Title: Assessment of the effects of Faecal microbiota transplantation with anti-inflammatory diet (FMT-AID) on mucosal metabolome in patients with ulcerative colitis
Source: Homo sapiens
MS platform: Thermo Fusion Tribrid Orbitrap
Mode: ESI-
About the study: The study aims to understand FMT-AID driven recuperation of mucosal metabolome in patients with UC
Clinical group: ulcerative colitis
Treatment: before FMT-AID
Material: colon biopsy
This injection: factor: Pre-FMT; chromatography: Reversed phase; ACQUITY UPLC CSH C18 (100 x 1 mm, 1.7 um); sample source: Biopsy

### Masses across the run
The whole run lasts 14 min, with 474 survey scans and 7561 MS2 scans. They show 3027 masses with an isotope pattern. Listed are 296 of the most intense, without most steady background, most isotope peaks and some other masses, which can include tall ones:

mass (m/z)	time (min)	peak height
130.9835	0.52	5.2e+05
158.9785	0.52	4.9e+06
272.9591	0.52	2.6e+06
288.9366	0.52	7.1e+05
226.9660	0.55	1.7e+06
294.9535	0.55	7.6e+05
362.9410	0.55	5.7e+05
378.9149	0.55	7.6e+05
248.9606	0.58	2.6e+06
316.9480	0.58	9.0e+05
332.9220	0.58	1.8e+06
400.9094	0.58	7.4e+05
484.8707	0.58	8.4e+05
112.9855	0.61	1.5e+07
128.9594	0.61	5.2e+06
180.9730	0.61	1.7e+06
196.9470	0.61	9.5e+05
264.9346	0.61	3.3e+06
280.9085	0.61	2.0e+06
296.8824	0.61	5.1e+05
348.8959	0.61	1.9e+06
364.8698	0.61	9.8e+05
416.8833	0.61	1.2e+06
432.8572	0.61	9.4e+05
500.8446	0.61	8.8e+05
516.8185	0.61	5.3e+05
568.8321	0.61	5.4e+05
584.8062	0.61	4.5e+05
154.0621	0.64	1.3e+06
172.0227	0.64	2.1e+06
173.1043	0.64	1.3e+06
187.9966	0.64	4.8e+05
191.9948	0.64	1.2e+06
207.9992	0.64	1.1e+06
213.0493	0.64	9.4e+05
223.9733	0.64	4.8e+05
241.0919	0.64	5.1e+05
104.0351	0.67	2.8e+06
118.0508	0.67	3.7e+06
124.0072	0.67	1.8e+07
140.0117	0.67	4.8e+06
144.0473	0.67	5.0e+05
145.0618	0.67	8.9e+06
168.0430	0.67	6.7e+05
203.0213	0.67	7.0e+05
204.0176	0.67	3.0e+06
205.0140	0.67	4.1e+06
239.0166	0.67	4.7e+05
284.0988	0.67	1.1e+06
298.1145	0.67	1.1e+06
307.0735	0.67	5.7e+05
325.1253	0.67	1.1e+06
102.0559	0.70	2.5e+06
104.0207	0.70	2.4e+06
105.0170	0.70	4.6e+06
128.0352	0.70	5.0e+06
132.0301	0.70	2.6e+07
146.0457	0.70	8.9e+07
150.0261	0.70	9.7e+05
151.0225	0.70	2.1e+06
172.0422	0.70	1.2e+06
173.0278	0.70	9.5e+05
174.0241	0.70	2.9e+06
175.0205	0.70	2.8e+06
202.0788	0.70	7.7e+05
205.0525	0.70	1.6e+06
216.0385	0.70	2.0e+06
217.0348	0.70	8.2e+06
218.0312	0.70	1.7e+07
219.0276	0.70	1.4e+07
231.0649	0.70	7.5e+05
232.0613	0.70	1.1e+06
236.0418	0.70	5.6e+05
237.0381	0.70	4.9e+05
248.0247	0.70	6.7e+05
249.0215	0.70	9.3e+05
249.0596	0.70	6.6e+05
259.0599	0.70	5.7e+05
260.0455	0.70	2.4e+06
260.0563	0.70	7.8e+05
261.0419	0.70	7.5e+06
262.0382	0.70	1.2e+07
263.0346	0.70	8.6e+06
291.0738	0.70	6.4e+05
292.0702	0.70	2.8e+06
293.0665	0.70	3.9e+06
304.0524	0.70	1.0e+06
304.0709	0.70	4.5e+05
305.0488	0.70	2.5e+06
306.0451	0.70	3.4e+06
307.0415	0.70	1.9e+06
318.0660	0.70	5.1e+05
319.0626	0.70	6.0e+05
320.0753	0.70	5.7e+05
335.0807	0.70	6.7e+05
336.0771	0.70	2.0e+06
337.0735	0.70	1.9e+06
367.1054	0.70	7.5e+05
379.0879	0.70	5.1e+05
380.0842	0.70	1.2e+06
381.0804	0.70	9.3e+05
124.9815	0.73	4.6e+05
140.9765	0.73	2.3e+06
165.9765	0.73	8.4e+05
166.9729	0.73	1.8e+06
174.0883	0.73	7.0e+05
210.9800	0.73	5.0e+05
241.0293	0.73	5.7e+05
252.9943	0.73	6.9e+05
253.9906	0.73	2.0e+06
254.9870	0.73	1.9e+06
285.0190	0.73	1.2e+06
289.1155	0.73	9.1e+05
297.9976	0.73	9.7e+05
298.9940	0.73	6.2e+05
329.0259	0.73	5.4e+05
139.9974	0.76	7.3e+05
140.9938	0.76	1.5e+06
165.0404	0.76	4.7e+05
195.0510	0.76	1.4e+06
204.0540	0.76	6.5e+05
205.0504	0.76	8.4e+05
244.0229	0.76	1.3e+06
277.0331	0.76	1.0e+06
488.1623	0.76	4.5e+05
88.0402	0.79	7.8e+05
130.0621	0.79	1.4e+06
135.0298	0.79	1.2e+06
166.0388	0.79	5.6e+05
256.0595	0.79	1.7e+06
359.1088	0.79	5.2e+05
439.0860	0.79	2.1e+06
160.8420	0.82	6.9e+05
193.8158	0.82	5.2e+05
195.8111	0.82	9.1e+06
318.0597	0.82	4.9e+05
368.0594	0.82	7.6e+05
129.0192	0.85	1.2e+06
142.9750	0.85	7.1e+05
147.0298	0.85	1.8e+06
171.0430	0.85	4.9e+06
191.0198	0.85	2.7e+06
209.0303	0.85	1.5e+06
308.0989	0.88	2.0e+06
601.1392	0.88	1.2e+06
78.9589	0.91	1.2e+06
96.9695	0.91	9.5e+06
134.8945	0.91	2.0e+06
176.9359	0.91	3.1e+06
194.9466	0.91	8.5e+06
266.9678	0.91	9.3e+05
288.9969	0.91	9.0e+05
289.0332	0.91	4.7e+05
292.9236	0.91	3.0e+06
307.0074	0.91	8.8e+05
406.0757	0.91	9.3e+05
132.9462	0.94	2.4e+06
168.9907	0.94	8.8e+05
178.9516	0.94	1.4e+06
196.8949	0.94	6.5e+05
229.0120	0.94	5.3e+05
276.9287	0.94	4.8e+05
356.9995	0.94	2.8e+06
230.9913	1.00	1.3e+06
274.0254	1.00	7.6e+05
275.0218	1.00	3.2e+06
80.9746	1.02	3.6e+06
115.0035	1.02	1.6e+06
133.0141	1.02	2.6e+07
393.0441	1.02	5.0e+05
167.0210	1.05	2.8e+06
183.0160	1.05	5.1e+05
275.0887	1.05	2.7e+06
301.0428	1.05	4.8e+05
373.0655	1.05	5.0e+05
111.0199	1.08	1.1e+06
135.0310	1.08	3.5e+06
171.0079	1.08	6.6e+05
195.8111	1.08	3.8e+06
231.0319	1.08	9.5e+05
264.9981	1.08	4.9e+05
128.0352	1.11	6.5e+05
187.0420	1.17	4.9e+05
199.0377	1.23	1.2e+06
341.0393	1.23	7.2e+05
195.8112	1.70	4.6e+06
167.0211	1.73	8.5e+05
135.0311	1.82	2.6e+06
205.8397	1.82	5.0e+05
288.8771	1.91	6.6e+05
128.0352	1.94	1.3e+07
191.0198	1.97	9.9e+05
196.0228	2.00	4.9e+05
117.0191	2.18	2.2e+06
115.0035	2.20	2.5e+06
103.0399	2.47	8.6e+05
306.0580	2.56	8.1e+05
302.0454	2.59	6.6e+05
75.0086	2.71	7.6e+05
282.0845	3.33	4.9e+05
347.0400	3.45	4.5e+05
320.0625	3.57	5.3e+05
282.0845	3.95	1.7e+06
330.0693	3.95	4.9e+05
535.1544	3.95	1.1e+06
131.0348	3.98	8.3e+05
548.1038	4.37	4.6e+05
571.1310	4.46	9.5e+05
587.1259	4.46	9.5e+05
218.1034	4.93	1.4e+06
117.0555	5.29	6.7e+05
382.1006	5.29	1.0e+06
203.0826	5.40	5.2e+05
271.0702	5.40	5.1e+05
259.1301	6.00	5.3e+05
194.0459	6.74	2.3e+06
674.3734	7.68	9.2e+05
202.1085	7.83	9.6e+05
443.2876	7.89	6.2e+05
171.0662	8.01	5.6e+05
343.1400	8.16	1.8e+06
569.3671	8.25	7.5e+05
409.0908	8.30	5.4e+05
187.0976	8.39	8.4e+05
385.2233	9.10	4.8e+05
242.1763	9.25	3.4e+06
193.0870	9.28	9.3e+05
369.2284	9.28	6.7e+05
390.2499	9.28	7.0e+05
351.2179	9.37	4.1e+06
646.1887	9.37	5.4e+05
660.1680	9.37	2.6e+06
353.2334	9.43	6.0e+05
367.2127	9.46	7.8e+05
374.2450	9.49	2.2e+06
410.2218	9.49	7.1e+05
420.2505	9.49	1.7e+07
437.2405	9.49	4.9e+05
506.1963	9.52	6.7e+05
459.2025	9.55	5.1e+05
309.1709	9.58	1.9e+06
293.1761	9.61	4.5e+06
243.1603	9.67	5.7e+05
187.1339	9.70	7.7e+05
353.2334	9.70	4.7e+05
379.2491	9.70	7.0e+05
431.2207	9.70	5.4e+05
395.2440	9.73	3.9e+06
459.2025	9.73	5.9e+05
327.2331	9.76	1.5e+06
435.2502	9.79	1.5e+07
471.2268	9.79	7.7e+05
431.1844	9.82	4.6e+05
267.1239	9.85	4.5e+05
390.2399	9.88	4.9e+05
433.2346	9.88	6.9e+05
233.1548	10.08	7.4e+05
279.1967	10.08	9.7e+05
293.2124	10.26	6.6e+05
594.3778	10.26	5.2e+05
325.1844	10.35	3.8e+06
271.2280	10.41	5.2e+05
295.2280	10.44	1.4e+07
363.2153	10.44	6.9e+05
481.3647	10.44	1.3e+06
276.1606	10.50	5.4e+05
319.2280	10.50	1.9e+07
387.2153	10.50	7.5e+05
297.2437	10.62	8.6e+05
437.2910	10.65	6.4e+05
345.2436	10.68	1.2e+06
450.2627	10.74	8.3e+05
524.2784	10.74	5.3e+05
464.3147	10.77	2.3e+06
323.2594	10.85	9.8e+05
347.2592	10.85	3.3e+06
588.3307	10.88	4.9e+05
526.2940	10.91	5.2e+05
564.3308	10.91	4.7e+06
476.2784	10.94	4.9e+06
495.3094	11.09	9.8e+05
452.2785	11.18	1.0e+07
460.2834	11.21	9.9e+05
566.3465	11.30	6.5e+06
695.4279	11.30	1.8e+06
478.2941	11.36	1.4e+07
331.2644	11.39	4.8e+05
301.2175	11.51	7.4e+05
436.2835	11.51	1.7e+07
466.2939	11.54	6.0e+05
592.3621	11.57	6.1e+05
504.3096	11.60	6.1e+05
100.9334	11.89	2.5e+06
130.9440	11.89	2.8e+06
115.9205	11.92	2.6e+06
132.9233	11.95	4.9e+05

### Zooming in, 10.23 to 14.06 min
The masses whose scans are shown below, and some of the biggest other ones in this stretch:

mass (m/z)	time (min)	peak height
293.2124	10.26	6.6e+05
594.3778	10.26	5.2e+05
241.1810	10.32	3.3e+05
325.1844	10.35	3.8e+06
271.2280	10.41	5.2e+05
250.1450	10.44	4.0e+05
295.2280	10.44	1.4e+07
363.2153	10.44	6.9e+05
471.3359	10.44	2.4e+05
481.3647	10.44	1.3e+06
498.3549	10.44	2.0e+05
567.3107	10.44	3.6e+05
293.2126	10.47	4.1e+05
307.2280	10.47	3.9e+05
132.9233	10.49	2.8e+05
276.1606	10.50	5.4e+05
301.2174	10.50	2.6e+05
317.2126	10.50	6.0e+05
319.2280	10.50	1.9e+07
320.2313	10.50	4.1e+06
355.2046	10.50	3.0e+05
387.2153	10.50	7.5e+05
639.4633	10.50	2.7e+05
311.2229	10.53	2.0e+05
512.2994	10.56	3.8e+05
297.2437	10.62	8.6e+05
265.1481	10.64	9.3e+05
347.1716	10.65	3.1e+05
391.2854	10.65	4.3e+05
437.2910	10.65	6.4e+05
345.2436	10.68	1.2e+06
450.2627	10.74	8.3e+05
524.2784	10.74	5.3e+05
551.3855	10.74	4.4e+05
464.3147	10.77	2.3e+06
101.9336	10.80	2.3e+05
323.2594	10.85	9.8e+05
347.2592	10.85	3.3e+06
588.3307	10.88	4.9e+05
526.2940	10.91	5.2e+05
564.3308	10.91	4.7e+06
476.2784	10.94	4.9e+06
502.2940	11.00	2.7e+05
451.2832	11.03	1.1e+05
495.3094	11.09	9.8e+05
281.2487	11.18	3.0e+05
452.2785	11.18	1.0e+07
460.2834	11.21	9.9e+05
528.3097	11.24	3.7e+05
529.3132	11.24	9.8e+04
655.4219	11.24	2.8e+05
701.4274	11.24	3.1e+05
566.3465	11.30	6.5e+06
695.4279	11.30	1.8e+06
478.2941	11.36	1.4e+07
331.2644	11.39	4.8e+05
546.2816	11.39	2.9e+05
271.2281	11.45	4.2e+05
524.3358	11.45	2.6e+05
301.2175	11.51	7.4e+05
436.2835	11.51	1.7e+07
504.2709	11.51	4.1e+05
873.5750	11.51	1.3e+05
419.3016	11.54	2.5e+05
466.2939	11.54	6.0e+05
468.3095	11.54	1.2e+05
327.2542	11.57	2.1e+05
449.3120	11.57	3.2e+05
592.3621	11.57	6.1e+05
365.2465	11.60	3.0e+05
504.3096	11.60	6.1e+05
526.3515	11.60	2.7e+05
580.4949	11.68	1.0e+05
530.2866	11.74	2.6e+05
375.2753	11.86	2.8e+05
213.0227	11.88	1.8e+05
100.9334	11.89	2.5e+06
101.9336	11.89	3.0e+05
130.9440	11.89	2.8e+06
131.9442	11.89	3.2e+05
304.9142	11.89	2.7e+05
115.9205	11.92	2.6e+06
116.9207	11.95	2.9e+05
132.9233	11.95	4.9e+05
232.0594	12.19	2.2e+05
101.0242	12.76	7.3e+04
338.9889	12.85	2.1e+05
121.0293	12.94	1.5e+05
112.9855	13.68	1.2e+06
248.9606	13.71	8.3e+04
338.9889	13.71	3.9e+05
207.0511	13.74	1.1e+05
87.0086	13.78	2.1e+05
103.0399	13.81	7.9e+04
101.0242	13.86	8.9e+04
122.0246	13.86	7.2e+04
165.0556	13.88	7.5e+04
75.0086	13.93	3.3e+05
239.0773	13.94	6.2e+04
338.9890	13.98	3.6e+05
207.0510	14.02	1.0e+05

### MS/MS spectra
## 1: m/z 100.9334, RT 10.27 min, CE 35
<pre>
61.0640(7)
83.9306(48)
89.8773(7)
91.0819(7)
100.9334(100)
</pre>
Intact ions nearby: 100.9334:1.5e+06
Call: Likely inorganic or metal-containing ion. Confidence 0.65.

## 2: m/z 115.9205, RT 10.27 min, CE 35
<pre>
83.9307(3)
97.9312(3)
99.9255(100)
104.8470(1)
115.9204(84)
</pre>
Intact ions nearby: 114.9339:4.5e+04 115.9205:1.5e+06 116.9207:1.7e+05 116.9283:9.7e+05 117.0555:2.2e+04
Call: Likely inorganic or metal-containing ion. A better scan would help confirm this. Confidence 0.78.

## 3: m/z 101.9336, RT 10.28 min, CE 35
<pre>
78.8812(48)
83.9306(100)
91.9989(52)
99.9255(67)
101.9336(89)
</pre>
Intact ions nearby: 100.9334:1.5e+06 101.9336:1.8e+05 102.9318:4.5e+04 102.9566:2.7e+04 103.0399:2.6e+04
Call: Likely inorganic or metal-containing ion. Confidence 0.65.

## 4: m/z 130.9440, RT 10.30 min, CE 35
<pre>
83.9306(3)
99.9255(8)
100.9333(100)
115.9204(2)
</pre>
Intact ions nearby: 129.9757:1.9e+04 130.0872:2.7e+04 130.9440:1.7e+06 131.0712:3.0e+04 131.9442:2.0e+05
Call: Likely inorganic or metal-containing ion. Confidence 0.80.

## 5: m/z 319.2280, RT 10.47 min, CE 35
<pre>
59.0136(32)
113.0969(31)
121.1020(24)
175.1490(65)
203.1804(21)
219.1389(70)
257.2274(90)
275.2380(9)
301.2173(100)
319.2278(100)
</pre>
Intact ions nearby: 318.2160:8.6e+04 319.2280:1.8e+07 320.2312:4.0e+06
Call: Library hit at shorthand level: FA 20:4;O | C20H32O3 | [M-H]-. Compound class: fatty acid.
Fragment ions:
  59.0136 C2H3O2-
  113.0969 C7H13O-
  121.1020 C9H13- loss of C11H18O3
  175.1490 C13H19- loss of C7H12O3
  203.1804 C15H23- loss of C5H8O3
  219.1389 C14H19O2- loss of C6H12O
  257.2274 C19H29- loss of CH2O3
  275.2380 C19H31O- loss of CO2
  301.2173 C20H29O2- loss of H2O
  319.2278 precursor

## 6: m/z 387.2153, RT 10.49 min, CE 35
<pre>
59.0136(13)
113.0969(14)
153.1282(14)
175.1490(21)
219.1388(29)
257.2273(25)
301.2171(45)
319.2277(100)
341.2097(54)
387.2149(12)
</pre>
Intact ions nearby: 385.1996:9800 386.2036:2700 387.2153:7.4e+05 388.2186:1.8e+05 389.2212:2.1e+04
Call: Elutes with scan 5, and the two masses fit one molecule, C20H32O3, as [M-H]- there and [M-H+HCOONa]- here. So this ion is probably C21H32NaO5-.
Fragment ions:
  59.0136 C2H3O2-
  113.0969 C7H13O-
  153.1282 C10H17O-
  175.1490 C13H19-
  219.1388 C14H19O2- loss of C7H13NaO3
  257.2273 C19H29- loss of C2H3NaO5
  301.2171 C20H29O2- loss of CH3NaO3
  319.2277 C20H31O3- loss of CHNaO2
  341.2097 C20H30NaO3- loss of CH2O2
  387.2149 precursor

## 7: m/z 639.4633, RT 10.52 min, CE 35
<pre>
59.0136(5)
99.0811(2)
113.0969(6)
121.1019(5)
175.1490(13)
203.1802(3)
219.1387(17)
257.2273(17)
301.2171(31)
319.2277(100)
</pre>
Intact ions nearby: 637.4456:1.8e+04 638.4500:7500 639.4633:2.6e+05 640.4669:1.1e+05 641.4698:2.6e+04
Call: Comes out with scan 5, and together they fit one molecule, C20H32O3, as [M-H]- there and [2M-H]- here. The ion is then C40H63O6-.
Fragment ions:
  59.0136 C2H3O2-
  113.0969 C7H13O-
  121.1019 C9H13-
  175.1490 C13H19-
  219.1387 C14H19O2-
  257.2273 C19H29-
  301.2171 C20H29O2-
  319.2277 C20H31O3-

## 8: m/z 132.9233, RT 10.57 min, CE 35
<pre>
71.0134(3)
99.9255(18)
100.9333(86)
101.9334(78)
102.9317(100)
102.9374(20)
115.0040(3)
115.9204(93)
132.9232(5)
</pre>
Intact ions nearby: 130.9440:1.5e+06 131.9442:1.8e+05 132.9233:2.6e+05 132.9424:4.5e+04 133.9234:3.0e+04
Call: Likely inorganic or metal-containing ion. Confidence 0.80.

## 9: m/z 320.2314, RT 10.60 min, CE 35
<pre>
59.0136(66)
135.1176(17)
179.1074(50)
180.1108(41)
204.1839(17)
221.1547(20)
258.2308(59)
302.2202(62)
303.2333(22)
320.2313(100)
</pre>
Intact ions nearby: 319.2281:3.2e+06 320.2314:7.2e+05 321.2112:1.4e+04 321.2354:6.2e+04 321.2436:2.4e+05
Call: Composition C20H31O3-; not identified further. The selected precursor is its M+1 isotope peak.

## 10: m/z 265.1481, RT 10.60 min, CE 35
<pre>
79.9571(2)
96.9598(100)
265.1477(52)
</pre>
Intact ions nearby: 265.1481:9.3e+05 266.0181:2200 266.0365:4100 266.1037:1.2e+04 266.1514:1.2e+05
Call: [M-H]- of C12H26O4S; probably Dodecyl sulfate, CCCCCCCCCCCCOS(=O)(=O)O or a near isomer. Confidence 0.79. Likely class: Organic sulfuric acids and derivatives.
Fragment ions:
  96.9598 HO4S- loss of C12H24
  265.1477 precursor

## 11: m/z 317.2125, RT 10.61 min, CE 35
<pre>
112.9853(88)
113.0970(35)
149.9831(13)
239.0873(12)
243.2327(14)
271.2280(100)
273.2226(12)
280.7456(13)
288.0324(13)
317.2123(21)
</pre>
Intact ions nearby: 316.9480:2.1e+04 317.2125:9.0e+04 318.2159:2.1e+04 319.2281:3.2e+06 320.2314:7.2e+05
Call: Composition C20H29O3-; not identified further. A better scan would help confirm this. Some main peaks are unassigned, so the spectrum may be mixed.

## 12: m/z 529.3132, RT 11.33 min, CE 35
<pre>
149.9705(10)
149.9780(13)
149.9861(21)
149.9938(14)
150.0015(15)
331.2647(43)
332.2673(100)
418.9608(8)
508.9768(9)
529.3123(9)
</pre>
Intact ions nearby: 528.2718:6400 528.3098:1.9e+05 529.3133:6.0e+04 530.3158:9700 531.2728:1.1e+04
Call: Tentative composition C27H47NO7P-. The selected precursor is its M+1 isotope peak.

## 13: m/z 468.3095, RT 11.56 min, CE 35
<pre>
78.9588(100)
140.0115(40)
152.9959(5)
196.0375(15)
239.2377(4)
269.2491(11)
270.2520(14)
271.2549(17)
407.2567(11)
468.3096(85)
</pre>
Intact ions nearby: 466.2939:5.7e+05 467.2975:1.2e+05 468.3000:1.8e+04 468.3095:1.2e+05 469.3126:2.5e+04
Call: Tentative composition C22H47NO7P-. Confidence 0.51.
Fragment ions:
  78.9588 O3P-
  140.0115 C2H7NO4P-
  152.9959 C3H6O5P-
  196.0375 C5H11NO5P-
  239.2377 C16H31O-
  407.2567 C20H40O6P- loss of C2H7NO
  468.3096 precursor

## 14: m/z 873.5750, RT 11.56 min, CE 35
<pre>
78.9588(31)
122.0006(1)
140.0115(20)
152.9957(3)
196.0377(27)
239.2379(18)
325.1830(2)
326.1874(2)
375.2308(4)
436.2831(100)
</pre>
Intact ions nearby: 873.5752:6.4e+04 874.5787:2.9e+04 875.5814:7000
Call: Composition C42H87N2O12P2-; not identified further. Confidence 0.98.
Fragment ions:
  78.9588 O3P-
  140.0115 C2H7NO4P-
  196.0377 C5H11NO5P-
  239.2379 C16H31O-
  375.2308 C19H36O5P-
  436.2831 C21H43NO6P-

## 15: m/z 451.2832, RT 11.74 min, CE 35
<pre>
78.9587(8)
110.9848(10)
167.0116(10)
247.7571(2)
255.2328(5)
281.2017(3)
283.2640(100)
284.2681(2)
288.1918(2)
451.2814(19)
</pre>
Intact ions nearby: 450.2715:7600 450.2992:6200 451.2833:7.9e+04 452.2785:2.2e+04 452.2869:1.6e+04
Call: Composition C22H44O7P-; not identified further. Confidence 1.00. Likely class: Glycerophospholipids.
Fragment ions:
  78.9587 O3P-
  110.9848 CH4O4P-
  167.0116 C4H8O5P-
  255.2328 C16H31O2- loss of C6H13O5P
  283.2640 C18H35O2- loss of C4H9O5P
  451.2814 precursor

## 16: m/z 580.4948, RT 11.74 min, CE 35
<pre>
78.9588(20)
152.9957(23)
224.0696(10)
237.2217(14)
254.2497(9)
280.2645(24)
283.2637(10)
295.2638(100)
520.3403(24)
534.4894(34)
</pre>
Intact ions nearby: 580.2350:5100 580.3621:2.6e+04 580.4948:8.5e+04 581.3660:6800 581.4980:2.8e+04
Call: Composition C35H66NO5-; not identified further. Confidence 1.00.
Fragment ions:
  237.2217 C16H29O-
  280.2645 C18H34NO-
  283.2637 C18H35O2-
  295.2638 C19H35O2-
  534.4894 C34H64NO3- loss of CH2O2

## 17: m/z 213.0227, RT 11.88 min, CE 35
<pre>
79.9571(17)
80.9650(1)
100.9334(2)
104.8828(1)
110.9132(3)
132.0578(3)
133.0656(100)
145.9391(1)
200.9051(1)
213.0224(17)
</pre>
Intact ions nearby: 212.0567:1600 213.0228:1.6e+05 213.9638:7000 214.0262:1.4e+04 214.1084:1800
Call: C9H9O4S-; most likely C9H10O4S as [M-H]-. No structure assigned. Confidence 1.00. Likely class: Organic sulfuric acids and derivatives.
Fragment ions:
  133.0656 C9H9O- loss of SO3
  213.0224 precursor
Chance of each structure for C9H10O4S [M-H]-:
  (4-prop-1-enylphenyl) hydrogen sulfate, CC=Cc1ccc(OS(=O)(=O)O)cc1 (in silico): 13%
  none of these: 87%

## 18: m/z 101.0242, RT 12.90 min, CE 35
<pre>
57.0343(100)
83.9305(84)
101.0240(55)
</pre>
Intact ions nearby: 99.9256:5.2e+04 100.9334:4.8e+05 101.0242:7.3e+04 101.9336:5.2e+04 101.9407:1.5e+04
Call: Composition C4H5O3-; not identified further. May be an in-source fragment. Confidence 0.92.
Fragment ions:
  57.0343 C3H5O- loss of CO2
  101.0240 precursor

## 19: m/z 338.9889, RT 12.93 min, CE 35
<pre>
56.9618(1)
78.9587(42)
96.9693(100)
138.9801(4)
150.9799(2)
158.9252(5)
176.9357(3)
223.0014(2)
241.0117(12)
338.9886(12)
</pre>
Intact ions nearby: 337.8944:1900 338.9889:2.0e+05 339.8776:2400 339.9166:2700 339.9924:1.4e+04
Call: C6H13O12P2-; most likely C6H14O12P2 as [M-H]-. No structure assigned. Confidence 0.99. Likely class: Organooxygen compounds.
Fragment ions:
  78.9587 O3P-
  96.9693 H2O4P-
  241.0117 C6H10O8P- loss of H3PO4
  338.9886 precursor

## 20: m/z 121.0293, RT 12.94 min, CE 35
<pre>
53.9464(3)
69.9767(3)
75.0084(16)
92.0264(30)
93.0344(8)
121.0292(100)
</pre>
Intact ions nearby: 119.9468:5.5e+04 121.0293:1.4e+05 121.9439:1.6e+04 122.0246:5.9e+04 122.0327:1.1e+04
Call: Composition C7H5O2-; not identified further. Confidence 1.00. Likely class: Organooxygen compounds.
Fragment ions:
  92.0264 C6H4O-•
  93.0344 C6H5O- loss of CO
  121.0292 precursor

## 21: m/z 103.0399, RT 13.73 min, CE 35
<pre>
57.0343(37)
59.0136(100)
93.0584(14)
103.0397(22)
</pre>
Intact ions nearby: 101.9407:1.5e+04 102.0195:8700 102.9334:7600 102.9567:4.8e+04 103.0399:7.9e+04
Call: Composition C4H7O3-; not identified further. Confidence 0.92.
Fragment ions:
  57.0343 C3H5O- loss of CH2O2
  59.0136 C2H3O2- loss of C2H4O
  103.0397 precursor

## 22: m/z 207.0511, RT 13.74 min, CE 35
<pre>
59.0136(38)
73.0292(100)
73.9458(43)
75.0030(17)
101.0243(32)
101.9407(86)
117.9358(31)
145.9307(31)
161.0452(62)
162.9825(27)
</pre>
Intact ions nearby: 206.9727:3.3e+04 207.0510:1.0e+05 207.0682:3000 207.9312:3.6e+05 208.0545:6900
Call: Composition C7H11O7-; not identified further. Confidence 1.00.
Fragment ions:
  59.0136 C2H3O2- loss of C5H8O5
  73.0292 C3H5O2- loss of C4H6O5
  101.0243 C4H5O3- loss of C3H6O4
  161.0452 C6H9O5- loss of CH2O2

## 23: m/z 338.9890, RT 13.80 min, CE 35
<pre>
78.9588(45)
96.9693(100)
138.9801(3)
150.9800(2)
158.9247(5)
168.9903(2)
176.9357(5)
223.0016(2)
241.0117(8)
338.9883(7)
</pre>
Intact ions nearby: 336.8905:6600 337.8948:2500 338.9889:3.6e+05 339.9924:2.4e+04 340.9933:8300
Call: C6H13O12P2-; most likely C6H14O12P2 as [M-H]-. No structure assigned. Confidence 0.99. Likely class: Organooxygen compounds.
Fragment ions:
  78.9588 O3P-
  96.9693 H2O4P-
  241.0117 C6H10O8P- loss of H3PO4
  338.9883 precursor

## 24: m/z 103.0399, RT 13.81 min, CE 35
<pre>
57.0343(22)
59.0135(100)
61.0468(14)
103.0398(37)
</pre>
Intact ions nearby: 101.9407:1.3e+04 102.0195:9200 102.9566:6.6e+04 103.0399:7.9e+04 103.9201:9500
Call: Composition C4H7O3-; not identified further. Confidence 0.99.
Fragment ions:
  57.0343 C3H5O- loss of CH2O2
  59.0135 C2H3O2- loss of C2H4O
  103.0398 precursor

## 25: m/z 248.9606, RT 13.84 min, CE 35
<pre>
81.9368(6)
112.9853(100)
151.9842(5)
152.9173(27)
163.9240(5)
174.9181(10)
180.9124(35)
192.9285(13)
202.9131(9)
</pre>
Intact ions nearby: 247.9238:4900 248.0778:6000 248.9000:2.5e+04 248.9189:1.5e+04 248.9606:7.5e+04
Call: Likely inorganic or metal-containing ion. Confidence 0.80.

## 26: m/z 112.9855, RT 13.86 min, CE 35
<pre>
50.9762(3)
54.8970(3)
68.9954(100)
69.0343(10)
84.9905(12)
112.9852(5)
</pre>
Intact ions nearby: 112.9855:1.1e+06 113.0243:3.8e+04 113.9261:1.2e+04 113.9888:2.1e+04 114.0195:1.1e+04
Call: Likely Trifluoroacetic acid, O=C(O)C(F)(F)F (C2HF3O2, [M-H]-). Confidence 0.81. Likely class: Carboxylic acids and derivatives.
Fragment ions:
  68.9954 CF3- loss of CO2
  84.9905 CF3O- loss of CO
  112.9852 precursor
Chance of each structure for C2HF3O2 [M-H]-:
  Trifluoroacetic acid, O=C(O)C(F)(F)F: 81%
  none of these: 19%

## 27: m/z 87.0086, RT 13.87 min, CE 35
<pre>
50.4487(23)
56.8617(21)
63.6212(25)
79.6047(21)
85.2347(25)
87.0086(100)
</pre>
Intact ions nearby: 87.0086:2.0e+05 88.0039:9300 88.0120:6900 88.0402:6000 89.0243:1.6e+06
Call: Composition C3H3O3-; not identified further. May be an in-source fragment. Some main peaks are unassigned, so the spectrum may be mixed.

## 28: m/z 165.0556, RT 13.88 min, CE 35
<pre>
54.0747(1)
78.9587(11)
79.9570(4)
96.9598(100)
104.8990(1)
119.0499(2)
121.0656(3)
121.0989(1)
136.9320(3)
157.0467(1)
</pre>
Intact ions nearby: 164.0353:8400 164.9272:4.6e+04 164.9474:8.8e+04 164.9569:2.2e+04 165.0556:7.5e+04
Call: Composition C9H9O3-; not identified further. Some main peaks are unassigned, so the spectrum may be mixed. The spectrum may be mixed.

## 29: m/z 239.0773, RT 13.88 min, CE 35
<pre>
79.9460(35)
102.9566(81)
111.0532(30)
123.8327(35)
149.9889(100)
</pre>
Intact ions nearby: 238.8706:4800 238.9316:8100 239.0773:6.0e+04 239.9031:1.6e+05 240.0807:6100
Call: Tentative composition C8H15O8-. A better scan would help confirm this. Some main peaks are unassigned, so the spectrum may be mixed.

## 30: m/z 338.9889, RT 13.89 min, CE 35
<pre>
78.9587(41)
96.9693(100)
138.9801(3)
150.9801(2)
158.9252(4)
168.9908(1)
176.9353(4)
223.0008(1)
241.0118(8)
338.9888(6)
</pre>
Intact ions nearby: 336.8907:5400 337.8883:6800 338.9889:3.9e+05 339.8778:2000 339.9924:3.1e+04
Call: C6H13O12P2-; most likely C6H14O12P2 as [M-H]-. No structure assigned. Confidence 0.99. Likely class: Organooxygen compounds.
Fragment ions:
  78.9587 O3P-
  96.9693 H2O4P-
  241.0118 C6H10O8P- loss of H3PO4
  338.9888 precursor

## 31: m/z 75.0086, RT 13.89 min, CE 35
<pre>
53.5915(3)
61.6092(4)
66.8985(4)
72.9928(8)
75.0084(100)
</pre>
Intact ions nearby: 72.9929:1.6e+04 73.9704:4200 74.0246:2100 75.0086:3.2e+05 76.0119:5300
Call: Composition C2H3O3-; not identified further. A better scan would help confirm this.

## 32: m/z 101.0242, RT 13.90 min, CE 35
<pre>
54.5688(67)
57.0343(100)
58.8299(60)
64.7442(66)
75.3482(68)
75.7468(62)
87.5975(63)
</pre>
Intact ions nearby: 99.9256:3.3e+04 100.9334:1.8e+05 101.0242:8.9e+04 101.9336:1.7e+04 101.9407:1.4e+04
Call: Composition C4H5O3-; not identified further. A better scan would help confirm this. Some main peaks are unassigned, so the spectrum may be mixed. The spectrum may be mixed.

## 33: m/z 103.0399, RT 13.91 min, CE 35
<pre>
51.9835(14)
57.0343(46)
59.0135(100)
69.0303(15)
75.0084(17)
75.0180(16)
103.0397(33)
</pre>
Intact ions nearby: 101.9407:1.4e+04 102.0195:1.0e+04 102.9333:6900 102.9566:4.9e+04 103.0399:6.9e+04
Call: Composition C4H7O3-; not identified further. Confidence 0.99.
Fragment ions:
  57.0343 C3H5O- loss of CH2O2
  59.0135 C2H3O2- loss of C2H4O
  75.0084 C2H3O3- loss of C2H4
  103.0397 precursor

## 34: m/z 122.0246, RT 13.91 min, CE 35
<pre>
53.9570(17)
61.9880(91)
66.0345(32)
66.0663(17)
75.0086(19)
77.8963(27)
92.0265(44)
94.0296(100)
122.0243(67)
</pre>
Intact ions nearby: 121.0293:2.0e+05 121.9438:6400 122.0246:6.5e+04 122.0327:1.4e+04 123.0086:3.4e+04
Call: Tentative composition C6H4NO2-.

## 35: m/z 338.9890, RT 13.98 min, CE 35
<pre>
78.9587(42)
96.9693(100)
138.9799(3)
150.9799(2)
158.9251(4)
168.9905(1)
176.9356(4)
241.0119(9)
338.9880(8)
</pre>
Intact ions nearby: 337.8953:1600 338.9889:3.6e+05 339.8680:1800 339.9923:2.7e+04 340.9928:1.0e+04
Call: C6H13O12P2-; most likely C6H14O12P2 as [M-H]-. No structure assigned. Confidence 0.99. Likely class: Organooxygen compounds.
Fragment ions:
  78.9587 O3P-
  96.9693 H2O4P-
  241.0119 C6H10O8P- loss of H3PO4
  338.9880 precursor

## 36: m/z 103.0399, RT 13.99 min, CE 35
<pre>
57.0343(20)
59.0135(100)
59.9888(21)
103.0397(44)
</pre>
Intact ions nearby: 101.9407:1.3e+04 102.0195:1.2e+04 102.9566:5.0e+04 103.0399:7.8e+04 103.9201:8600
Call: Composition C4H7O3-; not identified further. Confidence 0.96.
Fragment ions:
  57.0343 C3H5O- loss of CH2O2
  59.0135 C2H3O2- loss of C2H4O
  103.0397 precursor

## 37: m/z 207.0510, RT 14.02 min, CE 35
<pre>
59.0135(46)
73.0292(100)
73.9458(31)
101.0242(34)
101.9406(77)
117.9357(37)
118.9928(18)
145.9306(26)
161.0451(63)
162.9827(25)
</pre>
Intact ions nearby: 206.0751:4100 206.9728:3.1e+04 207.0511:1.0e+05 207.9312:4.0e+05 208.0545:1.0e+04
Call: Composition C7H11O7-; not identified further. Confidence 0.99.
Fragment ions:
  59.0135 C2H3O2- loss of C5H8O5
  73.0292 C3H5O2- loss of C4H6O5
  101.0242 C4H5O3- loss of C3H6O4
  161.0451 C6H9O5- loss of CH2O2

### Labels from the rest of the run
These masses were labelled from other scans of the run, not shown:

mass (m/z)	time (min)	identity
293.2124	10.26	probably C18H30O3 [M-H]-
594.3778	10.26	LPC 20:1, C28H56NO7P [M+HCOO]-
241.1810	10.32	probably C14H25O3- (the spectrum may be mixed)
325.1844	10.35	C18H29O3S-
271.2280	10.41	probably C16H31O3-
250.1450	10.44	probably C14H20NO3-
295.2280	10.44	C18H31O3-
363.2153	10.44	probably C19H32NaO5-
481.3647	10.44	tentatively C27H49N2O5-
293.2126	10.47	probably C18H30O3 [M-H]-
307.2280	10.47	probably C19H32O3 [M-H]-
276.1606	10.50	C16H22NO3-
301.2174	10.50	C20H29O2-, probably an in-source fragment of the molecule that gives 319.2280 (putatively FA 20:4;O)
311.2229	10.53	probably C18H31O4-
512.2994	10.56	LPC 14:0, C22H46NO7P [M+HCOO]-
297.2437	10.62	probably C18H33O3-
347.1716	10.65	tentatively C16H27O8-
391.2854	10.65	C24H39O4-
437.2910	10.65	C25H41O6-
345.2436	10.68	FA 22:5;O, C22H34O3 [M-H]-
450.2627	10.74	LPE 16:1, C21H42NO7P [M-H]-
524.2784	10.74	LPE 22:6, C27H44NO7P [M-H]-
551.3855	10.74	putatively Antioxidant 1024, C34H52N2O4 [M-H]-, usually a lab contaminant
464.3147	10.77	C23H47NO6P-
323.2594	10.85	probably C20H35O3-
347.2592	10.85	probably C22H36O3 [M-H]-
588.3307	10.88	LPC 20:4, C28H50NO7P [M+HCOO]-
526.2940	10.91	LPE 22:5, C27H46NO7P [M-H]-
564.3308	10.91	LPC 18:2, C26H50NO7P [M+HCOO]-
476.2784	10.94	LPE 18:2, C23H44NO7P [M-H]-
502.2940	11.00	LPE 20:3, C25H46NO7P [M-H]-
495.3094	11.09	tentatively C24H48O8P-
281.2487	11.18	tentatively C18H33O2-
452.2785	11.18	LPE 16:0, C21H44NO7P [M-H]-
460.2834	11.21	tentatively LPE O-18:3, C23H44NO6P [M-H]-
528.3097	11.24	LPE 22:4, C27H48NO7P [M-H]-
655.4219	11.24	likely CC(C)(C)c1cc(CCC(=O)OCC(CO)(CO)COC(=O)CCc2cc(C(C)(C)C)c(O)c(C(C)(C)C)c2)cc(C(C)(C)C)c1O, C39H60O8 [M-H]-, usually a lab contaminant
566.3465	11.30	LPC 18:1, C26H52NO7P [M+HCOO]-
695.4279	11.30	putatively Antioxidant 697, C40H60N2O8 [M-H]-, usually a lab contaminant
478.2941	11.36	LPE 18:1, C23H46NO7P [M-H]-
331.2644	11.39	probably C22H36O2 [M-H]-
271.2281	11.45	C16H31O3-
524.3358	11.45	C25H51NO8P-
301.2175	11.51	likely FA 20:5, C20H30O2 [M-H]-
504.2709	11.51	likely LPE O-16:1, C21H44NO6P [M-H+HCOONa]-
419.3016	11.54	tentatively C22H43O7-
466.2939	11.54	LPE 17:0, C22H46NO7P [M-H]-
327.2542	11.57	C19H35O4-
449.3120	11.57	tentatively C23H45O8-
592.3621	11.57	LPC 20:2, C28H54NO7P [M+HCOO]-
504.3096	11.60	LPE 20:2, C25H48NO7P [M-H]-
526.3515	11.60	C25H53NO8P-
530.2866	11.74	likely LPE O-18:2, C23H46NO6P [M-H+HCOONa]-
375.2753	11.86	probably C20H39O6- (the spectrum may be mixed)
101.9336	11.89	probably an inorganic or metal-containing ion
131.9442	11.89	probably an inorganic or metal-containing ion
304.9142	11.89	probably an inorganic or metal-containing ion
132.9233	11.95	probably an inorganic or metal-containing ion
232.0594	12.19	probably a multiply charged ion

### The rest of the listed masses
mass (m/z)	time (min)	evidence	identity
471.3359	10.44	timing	probably [M+Cl]- of the molecule that gives 481.3647 (tentatively C26H48N2O3)
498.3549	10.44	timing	probably [M+NO3]- of the molecule that gives 481.3647 (tentatively C26H48N2O3)
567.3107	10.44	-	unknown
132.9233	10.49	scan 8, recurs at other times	probably an inorganic or metal-containing ion (perhaps background, or a peak's tail)
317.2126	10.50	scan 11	probably C20H29O3- (the spectrum may be mixed)
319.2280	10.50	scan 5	putatively FA 20:4;O, C20H32O3 [M-H]-
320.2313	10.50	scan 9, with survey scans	probably an isotope peak of 319.2280
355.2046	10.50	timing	probably [M+Cl]- of the molecule that gives 319.2280 (putatively FA 20:4;O)
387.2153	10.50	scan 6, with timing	probably [M-H+HCOONa]- of the molecule that gives 319.2280 (putatively FA 20:4;O)
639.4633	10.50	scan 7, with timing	probably [2M-H]- of the molecule that gives 319.2280 (putatively FA 20:4;O)
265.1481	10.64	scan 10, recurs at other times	likely Dodecyl sulfate or an isomer, C12H26O4S [M-H]-, usually a lab contaminant (perhaps background, or a peak's tail)
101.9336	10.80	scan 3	probably an inorganic or metal-containing ion
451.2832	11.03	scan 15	C22H44O7P-
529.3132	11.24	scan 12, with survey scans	probably an isotope peak of 528.3097
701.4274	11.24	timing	probably [M+HCOO]- of the molecule that gives 655.4219 (C39H60O8), usually a lab contaminant
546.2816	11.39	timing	probably [M-H+HCOONa]- of the molecule that gives 478.2941 (LPE 18:1)
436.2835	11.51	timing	probably [M-H]- of the molecule that gives 504.2709 (likely LPE O-16:1)
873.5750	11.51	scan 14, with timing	probably [2M-H]- of the molecule that gives 504.2709 (likely LPE O-16:1)
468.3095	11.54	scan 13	tentatively C22H47NO7P-
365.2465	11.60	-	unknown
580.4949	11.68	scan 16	C35H66NO5-
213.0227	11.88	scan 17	probably C9H10O4S [M-H]-
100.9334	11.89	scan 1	probably an inorganic or metal-containing ion
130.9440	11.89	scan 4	probably an inorganic or metal-containing ion
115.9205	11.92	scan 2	probably an inorganic or metal-containing ion
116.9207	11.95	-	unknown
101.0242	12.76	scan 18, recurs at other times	probably C4H5O3- (perhaps background, or a peak's tail)
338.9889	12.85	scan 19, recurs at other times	probably C6H14O12P2 [M-H]- (perhaps background, or a peak's tail)
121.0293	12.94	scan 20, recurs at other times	C7H5O2- (perhaps background, or a peak's tail)
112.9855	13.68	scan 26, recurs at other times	likely Trifluoroacetic acid, C2HF3O2 [M-H]-, usually a lab contaminant (perhaps background, or a peak's tail)
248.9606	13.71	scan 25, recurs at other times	probably an inorganic or metal-containing ion (perhaps background, or a peak's tail)
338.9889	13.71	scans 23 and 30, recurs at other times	probably C6H14O12P2 [M-H]- (perhaps background, or a peak's tail)
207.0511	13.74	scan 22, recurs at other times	C7H11O7- (perhaps background, or a peak's tail)
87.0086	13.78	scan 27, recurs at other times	probably C3H3O3- (the spectrum may be mixed) (perhaps background, or a peak's tail)
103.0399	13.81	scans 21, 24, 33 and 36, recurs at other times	C4H7O3- (perhaps background, or a peak's tail)
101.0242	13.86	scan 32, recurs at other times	probably C4H5O3- (the spectrum may be mixed) (perhaps background, or a peak's tail)
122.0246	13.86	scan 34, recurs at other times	tentatively C6H4NO2- (perhaps background, or a peak's tail)
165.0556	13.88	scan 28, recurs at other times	probably C9H9O3- (the spectrum may be mixed) (perhaps background, or a peak's tail)
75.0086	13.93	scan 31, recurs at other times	probably C2H3O3- (perhaps background, or a peak's tail)
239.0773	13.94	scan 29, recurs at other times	tentatively C8H15O8- (the spectrum may be mixed) (perhaps background, or a peak's tail)
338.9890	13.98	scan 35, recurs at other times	probably C6H14O12P2 [M-H]- (perhaps background, or a peak's tail)
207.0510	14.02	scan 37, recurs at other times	C7H11O7- (perhaps background, or a peak's tail)

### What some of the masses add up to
- At 10.44 min, 3 masses probably come from one molecule, C26H48N2O3: 481.3647 [M+HCOO]-, 471.3359 [M+Cl]- and 498.3549 [M+NO3]-.
- At 10.50 min, 5 masses probably come from one molecule, putatively FA 20:4;O (C20H32O3): 319.2280 [M-H]-, 355.2046 [M+Cl]-, 387.2153 [M-H+HCOONa]-, 639.4633 [2M-H]- and 301.2174 fragment.
- At 11.24 min, 2 masses probably come from one molecule, likely CC(C)(C)c1cc(CCC(=O)OCC(CO)(CO)COC(=O)CCc2cc(C(C)(C)C)c(O)c(C(C)(C)C)c2)cc(C(C)(C)C)c1O (C39H60O8), usually a lab contaminant: 655.4219 [M-H]- and 701.4274 [M+HCOO]-.
- At 11.36 min, 2 masses probably come from one molecule, LPE 18:1 (C23H46NO7P): 478.2941 [M-H]- and 546.2816 [M-H+HCOONa]-.
- At 11.51 min, 3 masses probably come from one molecule, likely LPE O-16:1 (C21H44NO6P): 504.2709 [M-H+HCOONa]-, 436.2835 [M-H]- and 873.5750 [2M-H]-.